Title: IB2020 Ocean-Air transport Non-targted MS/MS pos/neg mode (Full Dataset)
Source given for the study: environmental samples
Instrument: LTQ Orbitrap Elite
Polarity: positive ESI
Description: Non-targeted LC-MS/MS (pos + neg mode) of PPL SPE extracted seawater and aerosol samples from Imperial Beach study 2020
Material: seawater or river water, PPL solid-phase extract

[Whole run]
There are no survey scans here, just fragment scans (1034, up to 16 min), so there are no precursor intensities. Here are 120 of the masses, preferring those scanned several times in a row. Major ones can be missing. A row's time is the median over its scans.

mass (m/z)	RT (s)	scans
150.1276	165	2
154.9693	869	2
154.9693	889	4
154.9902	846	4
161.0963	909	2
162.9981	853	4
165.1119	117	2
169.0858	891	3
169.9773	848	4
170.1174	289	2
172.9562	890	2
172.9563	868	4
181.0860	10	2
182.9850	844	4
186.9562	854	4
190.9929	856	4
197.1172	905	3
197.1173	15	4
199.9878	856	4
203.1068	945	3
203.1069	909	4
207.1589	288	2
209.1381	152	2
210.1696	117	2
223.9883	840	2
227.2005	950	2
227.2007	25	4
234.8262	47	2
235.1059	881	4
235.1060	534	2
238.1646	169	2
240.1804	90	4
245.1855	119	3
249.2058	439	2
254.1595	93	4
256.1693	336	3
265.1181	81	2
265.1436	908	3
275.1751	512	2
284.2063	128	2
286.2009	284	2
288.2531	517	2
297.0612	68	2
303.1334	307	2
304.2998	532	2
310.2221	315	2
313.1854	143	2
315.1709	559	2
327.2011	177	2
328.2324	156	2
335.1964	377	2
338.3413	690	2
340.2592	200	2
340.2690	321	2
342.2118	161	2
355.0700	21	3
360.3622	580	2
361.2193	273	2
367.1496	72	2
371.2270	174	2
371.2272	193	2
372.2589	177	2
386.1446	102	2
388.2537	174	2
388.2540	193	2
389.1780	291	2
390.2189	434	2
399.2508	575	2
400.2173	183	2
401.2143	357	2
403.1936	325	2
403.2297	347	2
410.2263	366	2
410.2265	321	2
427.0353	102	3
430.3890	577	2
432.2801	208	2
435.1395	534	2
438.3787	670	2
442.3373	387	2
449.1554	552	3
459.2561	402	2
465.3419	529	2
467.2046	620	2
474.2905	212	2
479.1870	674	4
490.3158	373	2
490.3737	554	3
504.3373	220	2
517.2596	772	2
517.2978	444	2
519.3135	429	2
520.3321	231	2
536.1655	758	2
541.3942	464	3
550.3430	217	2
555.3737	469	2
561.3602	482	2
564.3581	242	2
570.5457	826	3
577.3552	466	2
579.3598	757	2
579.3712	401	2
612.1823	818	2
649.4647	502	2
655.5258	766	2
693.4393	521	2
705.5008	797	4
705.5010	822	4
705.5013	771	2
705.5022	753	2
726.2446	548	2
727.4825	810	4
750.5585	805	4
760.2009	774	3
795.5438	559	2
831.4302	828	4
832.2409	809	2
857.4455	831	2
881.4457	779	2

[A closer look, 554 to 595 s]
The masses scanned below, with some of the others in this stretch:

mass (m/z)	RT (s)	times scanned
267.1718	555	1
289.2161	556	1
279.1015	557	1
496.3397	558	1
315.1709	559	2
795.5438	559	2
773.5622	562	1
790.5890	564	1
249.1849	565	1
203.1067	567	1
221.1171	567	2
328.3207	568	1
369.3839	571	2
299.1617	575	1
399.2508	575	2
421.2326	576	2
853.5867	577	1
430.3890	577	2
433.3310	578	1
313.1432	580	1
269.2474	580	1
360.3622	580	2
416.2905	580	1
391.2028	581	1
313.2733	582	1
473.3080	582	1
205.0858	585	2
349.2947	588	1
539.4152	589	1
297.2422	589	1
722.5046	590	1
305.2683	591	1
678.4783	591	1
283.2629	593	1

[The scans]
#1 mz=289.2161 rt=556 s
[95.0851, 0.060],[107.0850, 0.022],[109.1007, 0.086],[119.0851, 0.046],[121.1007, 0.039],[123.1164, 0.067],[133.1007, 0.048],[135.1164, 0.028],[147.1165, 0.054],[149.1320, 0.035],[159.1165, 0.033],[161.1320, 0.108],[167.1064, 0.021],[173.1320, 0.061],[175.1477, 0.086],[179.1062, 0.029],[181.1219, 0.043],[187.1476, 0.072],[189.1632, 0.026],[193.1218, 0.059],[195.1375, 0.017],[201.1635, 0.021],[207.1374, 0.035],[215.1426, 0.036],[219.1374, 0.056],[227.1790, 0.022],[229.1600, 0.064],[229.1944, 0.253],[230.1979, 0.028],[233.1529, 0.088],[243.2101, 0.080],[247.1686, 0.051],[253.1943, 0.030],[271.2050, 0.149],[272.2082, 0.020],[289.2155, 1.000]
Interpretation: Composition C19H29O2+; not identified further. Confidence 0.99.
Peaks:
  95.0851 = C7H11+
  107.0850 = C8H11+
  109.1007 = C8H13+
  119.0851 = C9H11+
  121.1007 = C9H13+
  123.1164 = C9H15+
  133.1007 = C10H13+
  135.1164 = C10H15+
  147.1165 = C11H15+
  149.1320 = C11H17+
  159.1165 = C12H15+
  161.1320 = C12H17+
  167.1064 = C10H15O2+
  173.1320 = C13H17+
  175.1477 = C13H19+
  179.1062 = C11H15O2+
  181.1219 = C11H17O2+
  187.1476 = C14H19+
  189.1632 = C14H21+
  193.1218 = C12H17O2+ (C7H12 lost)
  195.1375 = C12H19O2+ (C7H10 lost)
  201.1635 = C15H21+ (C4H8O2 lost)
  207.1374 = C13H19O2+ (C6H10 lost)
  215.1426 = C15H19O+ (C4H10O lost)
  219.1374 = C14H19O2+ (C5H10 lost)
  227.1790 = C17H23+ (C2H6O2 lost)
  229.1944 = C17H25+ (C2H4O2 lost)
  233.1529 = C15H21O2+ (C4H8 lost)
  243.2101 = C18H27+ (CH2O2 lost)
  247.1686 = C16H23O2+ (C3H6 lost)
  253.1943 = C19H25+ (2 H2O lost)
  271.2050 = C19H27O+ (H2O lost)
  289.2155 = C19H29O2+ precursor

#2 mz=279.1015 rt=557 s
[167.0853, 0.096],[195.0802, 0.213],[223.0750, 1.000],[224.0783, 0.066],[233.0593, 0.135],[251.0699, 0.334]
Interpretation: Composition C18H15O3+; not identified further. Confidence 1.00.
Peaks:
  167.0853 = C13H11+
  195.0802 = C14H11O+ (C4H4O2 lost)
  223.0750 = C15H11O2+ (C3H4O lost)
  233.0593 = C16H9O2+ (C2H6O lost)
  251.0699 = C16H11O3+ (C2H4 lost)

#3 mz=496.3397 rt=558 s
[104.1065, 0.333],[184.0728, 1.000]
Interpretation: Fragments are those of a lysophosphatidylcholine. Mass fits LPC 16:0, C24H50NO7P, as [M+H]+. Branching and the place of the chain on the backbone are not determined.
Peaks:
  104.1065 = C5H14NO+
  184.0728 = C5H15NO4P+

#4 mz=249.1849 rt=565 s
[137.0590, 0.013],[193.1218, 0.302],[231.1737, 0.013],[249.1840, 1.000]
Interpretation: Composition C16H25O2+; not identified further. Confidence 1.00.
Peaks:
  137.0590 = C8H9O2+
  193.1218 = C12H17O2+ (C4H8 lost)
  231.1737 = C16H23O+ (H2O lost)
  249.1840 = C16H25O2+ precursor

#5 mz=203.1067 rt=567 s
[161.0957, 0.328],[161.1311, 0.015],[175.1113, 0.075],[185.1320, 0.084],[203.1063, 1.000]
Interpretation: Composition C13H15O2+; not identified further. Confidence 1.00.
Peaks:
  161.0957 = C11H13O+ (C2H2O lost)
  175.1113 = C12H15O+ (CO lost)
  203.1063 = C13H15O2+ precursor

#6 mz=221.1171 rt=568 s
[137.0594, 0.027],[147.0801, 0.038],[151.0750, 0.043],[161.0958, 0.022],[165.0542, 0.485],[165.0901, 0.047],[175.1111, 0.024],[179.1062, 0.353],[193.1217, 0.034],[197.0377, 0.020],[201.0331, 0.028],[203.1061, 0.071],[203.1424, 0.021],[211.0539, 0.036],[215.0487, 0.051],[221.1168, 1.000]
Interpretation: Composition C13H17O3+; not identified further. Confidence 1.00.
Peaks:
  137.0594 = C8H9O2+ (C5H8O lost)
  147.0801 = C10H11O+ (C3H6O2 lost)
  151.0750 = C9H11O2+ (C4H6O lost)
  161.0958 = C11H13O+ (C2H4O2 lost)
  165.0542 = C9H9O3+ (C4H8 lost)
  165.0901 = C10H13O2+ (C3H4O lost)
  175.1111 = C12H15O+ (CH2O2 lost)
  179.1062 = C11H15O2+ (C2H2O lost)
  193.1217 = C12H17O2+ (CO lost)
  203.1061 = C13H15O2+ (H2O lost)
  221.1168 = C13H17O3+ precursor

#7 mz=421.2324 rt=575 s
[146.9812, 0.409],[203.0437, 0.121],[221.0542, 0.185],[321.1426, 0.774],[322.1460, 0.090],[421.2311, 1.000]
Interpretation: Ion C18H39NaO7P+, likely [M+Na]+ of C18H39O7P; structure open. Confidence 1.00.
Structure candidates for C18H39O7P [M+Na]+, most likely first:
  Tri(butoxyethyl)phosphate, CCCCOCCOP(=O)(OCCOCCCC)OCCOCCCC: 0.17
  something else: 0.83
Peaks:
  146.9812 = C2H5NaO4P+
  203.0437 = C6H13NaO4P+
  221.0542 = C6H15NaO5P+
  321.1426 = C12H27NaO6P+
  421.2311 = C18H39NaO7P+ precursor

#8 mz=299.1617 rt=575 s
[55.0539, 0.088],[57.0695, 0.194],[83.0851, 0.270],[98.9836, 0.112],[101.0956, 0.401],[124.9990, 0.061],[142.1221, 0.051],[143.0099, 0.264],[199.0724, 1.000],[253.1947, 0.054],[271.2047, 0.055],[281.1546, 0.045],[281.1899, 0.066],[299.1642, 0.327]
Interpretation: [M+H]+ of C12H27O6P. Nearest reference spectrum Bis(2-butoxyethyl) hydrogen phosphate, CCCCOCCOP(=O)(O)OCCOCCCC; the fit is partial, so an isomer is as likely.
Peaks:
  55.0539 = C4H7+
  57.0695 = C4H9+
  83.0851 = C6H11+
  98.9836 = H4O4P+
  101.0956 = C6H13O+
  143.0099 = C2H8O5P+
  199.0724 = C6H16O5P+

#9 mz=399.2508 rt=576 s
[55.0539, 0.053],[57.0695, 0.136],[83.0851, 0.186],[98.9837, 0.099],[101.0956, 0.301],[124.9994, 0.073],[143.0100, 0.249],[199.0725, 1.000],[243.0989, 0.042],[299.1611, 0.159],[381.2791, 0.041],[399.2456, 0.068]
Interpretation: Elutes with scan 7, and the two masses fit one molecule, C18H39O7P, as [M+Na]+ there and [M+H]+ here. Putatively Tri(butoxyethyl)phosphate (C18H39O7P, [M+H]+): CCCCOCCOP(=O)(OCCOCCCC)OCCOCCCC.
Peaks:
  57.0695 = C4H9+
  83.0851 = C6H11+
  98.9837 = H4O4P+
  101.0956 = C6H13O+
  124.9994 = C2H6O4P+
  143.0100 = C2H8O5P+
  199.0725 = C6H16O5P+
  243.0989 = C8H20O6P+
  299.1611 = C12H28O6P+
  399.2456 = C18H40O7P+ precursor

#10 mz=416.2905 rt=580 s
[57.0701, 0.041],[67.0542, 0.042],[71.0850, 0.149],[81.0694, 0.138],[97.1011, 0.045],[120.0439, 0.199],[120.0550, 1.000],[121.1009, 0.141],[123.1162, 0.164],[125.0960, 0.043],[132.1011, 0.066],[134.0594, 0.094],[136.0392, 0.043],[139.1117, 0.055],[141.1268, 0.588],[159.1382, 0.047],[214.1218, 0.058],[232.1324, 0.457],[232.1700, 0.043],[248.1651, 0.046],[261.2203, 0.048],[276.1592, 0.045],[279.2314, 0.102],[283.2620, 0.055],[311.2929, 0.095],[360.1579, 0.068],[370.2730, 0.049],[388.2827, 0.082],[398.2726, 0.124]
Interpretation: Ion C24H38N3O3+, likely [M+H]+ of C24H37N3O3; structure open. Confidence 0.75.
Peaks:
  57.0701 = C4H9+
  67.0542 = C5H7+
  71.0850 = C5H11+
  81.0694 = C6H9+
  97.1011 = C7H13+
  120.0439 = C7H6NO+
  120.0550 = C6H6N3+
  121.1009 = C9H13+
  123.1162 = C9H15+
  125.0960 = C8H13O+
  132.1011 = C6H14NO2+
  134.0594 = C8H8NO+
  136.0392 = C7H6NO2+
  139.1117 = C9H15O+
  141.1268 = C9H17O+
  159.1382 = C9H19O2+
  214.1218 = C14H16NO+
  232.1324 = C14H18NO2+
  261.2203 = C18H29O+
  276.1592 = C16H22NO3+
  279.2314 = C18H31O2+
  283.2620 = C18H35O2+

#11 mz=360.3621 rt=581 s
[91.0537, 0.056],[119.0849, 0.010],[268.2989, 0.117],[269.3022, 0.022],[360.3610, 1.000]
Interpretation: Cetalkonium, CCCCCCCCCCCCCCCC[N+](C)(C)Cc1ccccc1 or a close isomer (C25H46N, [M]+). Confidence 0.97.
Peaks:
  91.0537 = C7H7+
  119.0849 = C9H11+
  268.2989 = C18H38N+ (C7H8 lost)
  360.3610 = C25H46N+ precursor

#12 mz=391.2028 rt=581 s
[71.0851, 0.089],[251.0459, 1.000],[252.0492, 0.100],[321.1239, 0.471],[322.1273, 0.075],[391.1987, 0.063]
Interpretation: Ion C22H32O4P+, likely [M+H]+ of C22H31O4P; structure open. Confidence 0.99.
Structure candidates for C22H31O4P [M+H]+, most likely first:
  bis[4-(2-methylbutan-2-yl)phenyl] hydrogen phosphate, CCC(C)(C)c1ccc(OP(=O)(O)Oc2ccc(C(C)(C)CC)cc2)cc1: 0.21
  Isodecyl diphenyl phosphate, CC(C)CCCCCCCOP(=O)(Oc1ccccc1)Oc1ccccc1: 0.04
  something else: 0.75
Peaks:
  71.0851 = C5H11+
  251.0459 = C12H12O4P+
  321.1239 = C17H22O4P+ (C5H10 lost)
  391.1987 = C22H32O4P+ precursor

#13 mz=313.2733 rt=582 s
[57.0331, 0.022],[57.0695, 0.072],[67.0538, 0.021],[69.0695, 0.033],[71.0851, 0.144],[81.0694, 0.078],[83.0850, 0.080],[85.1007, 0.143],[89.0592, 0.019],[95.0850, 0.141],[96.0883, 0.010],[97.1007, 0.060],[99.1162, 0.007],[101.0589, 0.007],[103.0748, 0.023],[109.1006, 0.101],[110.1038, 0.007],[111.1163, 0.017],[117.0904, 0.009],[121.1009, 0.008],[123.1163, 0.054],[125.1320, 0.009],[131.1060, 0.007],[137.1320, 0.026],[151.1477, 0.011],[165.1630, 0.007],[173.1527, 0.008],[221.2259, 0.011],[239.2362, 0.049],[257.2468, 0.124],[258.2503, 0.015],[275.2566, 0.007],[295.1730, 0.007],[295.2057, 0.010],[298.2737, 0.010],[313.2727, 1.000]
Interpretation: Composition C19H37O3+; not identified further. Confidence 1.00.
Peaks:
  57.0331 = C3H5O+
  57.0695 = C4H9+
  67.0538 = C5H7+
  69.0695 = C5H9+
  71.0851 = C5H11+
  81.0694 = C6H9+
  83.0850 = C6H11+
  85.1007 = C6H13+
  95.0850 = C7H11+
  97.1007 = C7H13+
  99.1162 = C7H15+
  101.0589 = C5H9O2+
  103.0748 = C5H11O2+
  109.1006 = C8H13+
  111.1163 = C8H15+
  117.0904 = C6H13O2+
  121.1009 = C9H13+
  123.1163 = C9H15+
  125.1320 = C9H17+
  131.1060 = C7H15O2+
  137.1320 = C10H17+
  151.1477 = C11H19+
  165.1630 = C12H21+
  173.1527 = C10H21O2+
  221.2259 = C16H29+ (C3H8O3 lost)
  239.2362 = C16H31O+ (C3H6O2 lost)
  257.2468 = C16H33O2+ (C3H4O lost)
  275.2566 = C16H35O3+ (C3H2 lost)
  313.2727 = C19H37O3+ precursor

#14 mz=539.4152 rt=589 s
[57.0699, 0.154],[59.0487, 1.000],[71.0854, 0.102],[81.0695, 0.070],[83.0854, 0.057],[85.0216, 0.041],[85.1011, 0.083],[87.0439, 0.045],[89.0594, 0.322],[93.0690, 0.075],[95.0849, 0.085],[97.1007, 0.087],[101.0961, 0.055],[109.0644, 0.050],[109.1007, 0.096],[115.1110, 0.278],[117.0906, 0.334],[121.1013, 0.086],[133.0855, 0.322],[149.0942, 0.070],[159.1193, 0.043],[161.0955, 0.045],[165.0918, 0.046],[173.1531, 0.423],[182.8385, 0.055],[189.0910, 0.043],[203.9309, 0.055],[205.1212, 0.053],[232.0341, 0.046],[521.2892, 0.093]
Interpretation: Ion C28H59O9+, likely [M+H]+ of C28H58O9; structure open. Confidence 0.96.
Peaks:
  57.0699 = C4H9+
  59.0487 = C3H7O+
  71.0854 = C5H11+
  81.0695 = C6H9+
  83.0854 = C6H11+
  85.1011 = C6H13+
  87.0439 = C4H7O2+
  89.0594 = C4H9O2+
  93.0690 = C7H9+
  95.0849 = C7H11+
  97.1007 = C7H13+
  101.0961 = C6H13O+
  109.0644 = C7H9O+
  109.1007 = C8H13+
  115.1110 = C7H15O+
  117.0906 = C6H13O2+
  121.1013 = C9H13+
  133.0855 = C6H13O3+
  161.0955 = C11H13O+
  173.1531 = C10H21O2+
  189.0910 = C12H13O2+
  205.1212 = C13H17O2+

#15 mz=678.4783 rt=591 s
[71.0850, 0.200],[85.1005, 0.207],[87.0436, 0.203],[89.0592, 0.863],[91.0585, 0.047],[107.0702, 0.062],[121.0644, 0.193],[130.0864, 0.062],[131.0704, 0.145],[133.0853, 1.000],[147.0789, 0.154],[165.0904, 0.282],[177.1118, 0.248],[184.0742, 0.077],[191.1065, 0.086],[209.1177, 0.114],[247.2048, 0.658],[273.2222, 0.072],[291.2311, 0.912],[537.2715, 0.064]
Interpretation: Composition C35H68NO11+; not identified further. Confidence 0.99.
Peaks:
  71.0850 = C5H11+
  85.1005 = C6H13+
  87.0436 = C4H7O2+
  89.0592 = C4H9O2+
  107.0702 = C4H11O3+
  121.0644 = C8H9O+
  131.0704 = C6H11O3+
  133.0853 = C6H13O3+
  147.0789 = C10H11O+
  165.0904 = C10H13O2+
  177.1118 = C8H17O4+
  191.1065 = C12H15O2+
  247.2048 = C17H27O+
  291.2311 = C19H31O2+

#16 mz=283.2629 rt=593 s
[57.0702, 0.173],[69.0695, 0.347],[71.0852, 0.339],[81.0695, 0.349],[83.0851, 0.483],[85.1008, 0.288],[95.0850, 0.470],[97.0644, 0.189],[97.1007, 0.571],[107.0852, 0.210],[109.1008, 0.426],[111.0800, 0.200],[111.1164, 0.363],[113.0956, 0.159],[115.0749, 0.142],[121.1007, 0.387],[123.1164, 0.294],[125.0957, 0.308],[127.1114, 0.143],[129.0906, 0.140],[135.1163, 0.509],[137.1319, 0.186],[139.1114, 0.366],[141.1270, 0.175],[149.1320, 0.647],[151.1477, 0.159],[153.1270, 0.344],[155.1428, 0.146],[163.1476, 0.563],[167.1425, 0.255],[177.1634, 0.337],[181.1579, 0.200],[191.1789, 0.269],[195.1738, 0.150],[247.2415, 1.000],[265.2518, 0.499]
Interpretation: Composition C18H35O2+; not identified further. Confidence 1.00.
Peaks:
  57.0702 = C4H9+
  69.0695 = C5H9+
  71.0852 = C5H11+
  81.0695 = C6H9+
  83.0851 = C6H11+
  85.1008 = C6H13+
  95.0850 = C7H11+
  97.0644 = C6H9O+
  97.1007 = C7H13+
  107.0852 = C8H11+
  109.1008 = C8H13+
  111.0800 = C7H11O+
  111.1164 = C8H15+
  113.0956 = C7H13O+
  115.0749 = C6H11O2+
  121.1007 = C9H13+
  123.1164 = C9H15+
  125.0957 = C8H13O+
  127.1114 = C8H15O+
  129.0906 = C7H13O2+
  135.1163 = C10H15+
  137.1319 = C10H17+
  139.1114 = C9H15O+
  141.1270 = C9H17O+
  149.1320 = C11H17+
  151.1477 = C11H19+
  153.1270 = C10H17O+
  155.1428 = C10H19O+
  167.1425 = C11H19O+
  181.1579 = C12H21O+
  195.1738 = C13H23O+ (C5H12O lost)
  247.2415 = C18H31+ (2 H2O lost)
  265.2518 = C18H33O+ (H2O lost)

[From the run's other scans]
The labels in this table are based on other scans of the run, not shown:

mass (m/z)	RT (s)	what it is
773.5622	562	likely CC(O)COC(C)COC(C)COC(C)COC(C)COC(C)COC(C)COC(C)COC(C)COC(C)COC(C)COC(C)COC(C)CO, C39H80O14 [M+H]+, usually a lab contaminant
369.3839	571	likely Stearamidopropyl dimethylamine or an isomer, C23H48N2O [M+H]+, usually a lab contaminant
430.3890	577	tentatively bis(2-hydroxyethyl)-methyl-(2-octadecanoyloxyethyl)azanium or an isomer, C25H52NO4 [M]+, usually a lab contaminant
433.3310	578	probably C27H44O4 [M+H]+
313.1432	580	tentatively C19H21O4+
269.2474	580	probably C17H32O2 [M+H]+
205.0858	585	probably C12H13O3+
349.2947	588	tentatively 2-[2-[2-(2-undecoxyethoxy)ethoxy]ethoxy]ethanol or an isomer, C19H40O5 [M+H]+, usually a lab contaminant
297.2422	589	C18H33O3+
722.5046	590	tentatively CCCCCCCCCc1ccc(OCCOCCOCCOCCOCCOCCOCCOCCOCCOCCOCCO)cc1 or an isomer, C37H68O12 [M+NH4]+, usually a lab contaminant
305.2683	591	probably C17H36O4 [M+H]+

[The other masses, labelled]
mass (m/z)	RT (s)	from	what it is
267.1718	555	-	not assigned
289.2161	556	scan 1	C19H29O2+
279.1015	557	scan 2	C18H15O3+
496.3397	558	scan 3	LPC 16:0, C24H50NO7P [M+H]+
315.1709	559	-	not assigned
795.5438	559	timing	probably [M+Na]+ of the molecule that gives 773.5622 (C39H80O14), usually a lab contaminant
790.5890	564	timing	probably [M+NH4]+ of the molecule that gives 773.5622 (C39H80O14), usually a lab contaminant
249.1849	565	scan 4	C16H25O2+
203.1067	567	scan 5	C13H15O2+
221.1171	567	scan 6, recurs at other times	C13H17O3+ (perhaps background, or a peak's tail)
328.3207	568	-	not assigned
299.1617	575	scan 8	tentatively Bis(2-butoxyethyl) hydrogen phosphate or an isomer, C12H27O6P [M+H]+, usually a lab contaminant
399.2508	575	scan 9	putatively Tri(butoxyethyl)phosphate, C18H39O7P [M+H]+, usually a lab contaminant
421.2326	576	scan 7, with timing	probably [M+Na]+ of the molecule that gives 399.2508 (putatively Tri(butoxyethyl)phosphate), usually a lab contaminant
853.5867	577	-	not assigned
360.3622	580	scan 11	Cetalkonium or an isomer, C25H46N [M]+, usually a lab contaminant
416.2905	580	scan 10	probably C24H37N3O3 [M+H]+
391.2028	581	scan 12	probably C22H31O4P [M+H]+
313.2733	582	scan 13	C19H37O3+
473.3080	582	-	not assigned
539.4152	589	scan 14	probably C28H58O9 [M+H]+
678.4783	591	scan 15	C35H68NO11+
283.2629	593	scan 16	C18H35O2+

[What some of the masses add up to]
- At 562 s, 3 masses probably come from one molecule, likely CC(O)COC(C)COC(C)COC(C)COC(C)COC(C)COC(C)COC(C)COC(C)COC(C)COC(C)COC(C)COC(C)CO (C39H80O14), usually a lab contaminant: 773.5622 [M+H]+, 795.5438 [M+Na]+ and 790.5890 [M+NH4]+.
- At 575 s, 2 masses probably come from one molecule, putatively Tri(butoxyethyl)phosphate (C18H39O7P), usually a lab contaminant: 399.2508 [M+H]+ and 421.2326 [M+Na]+.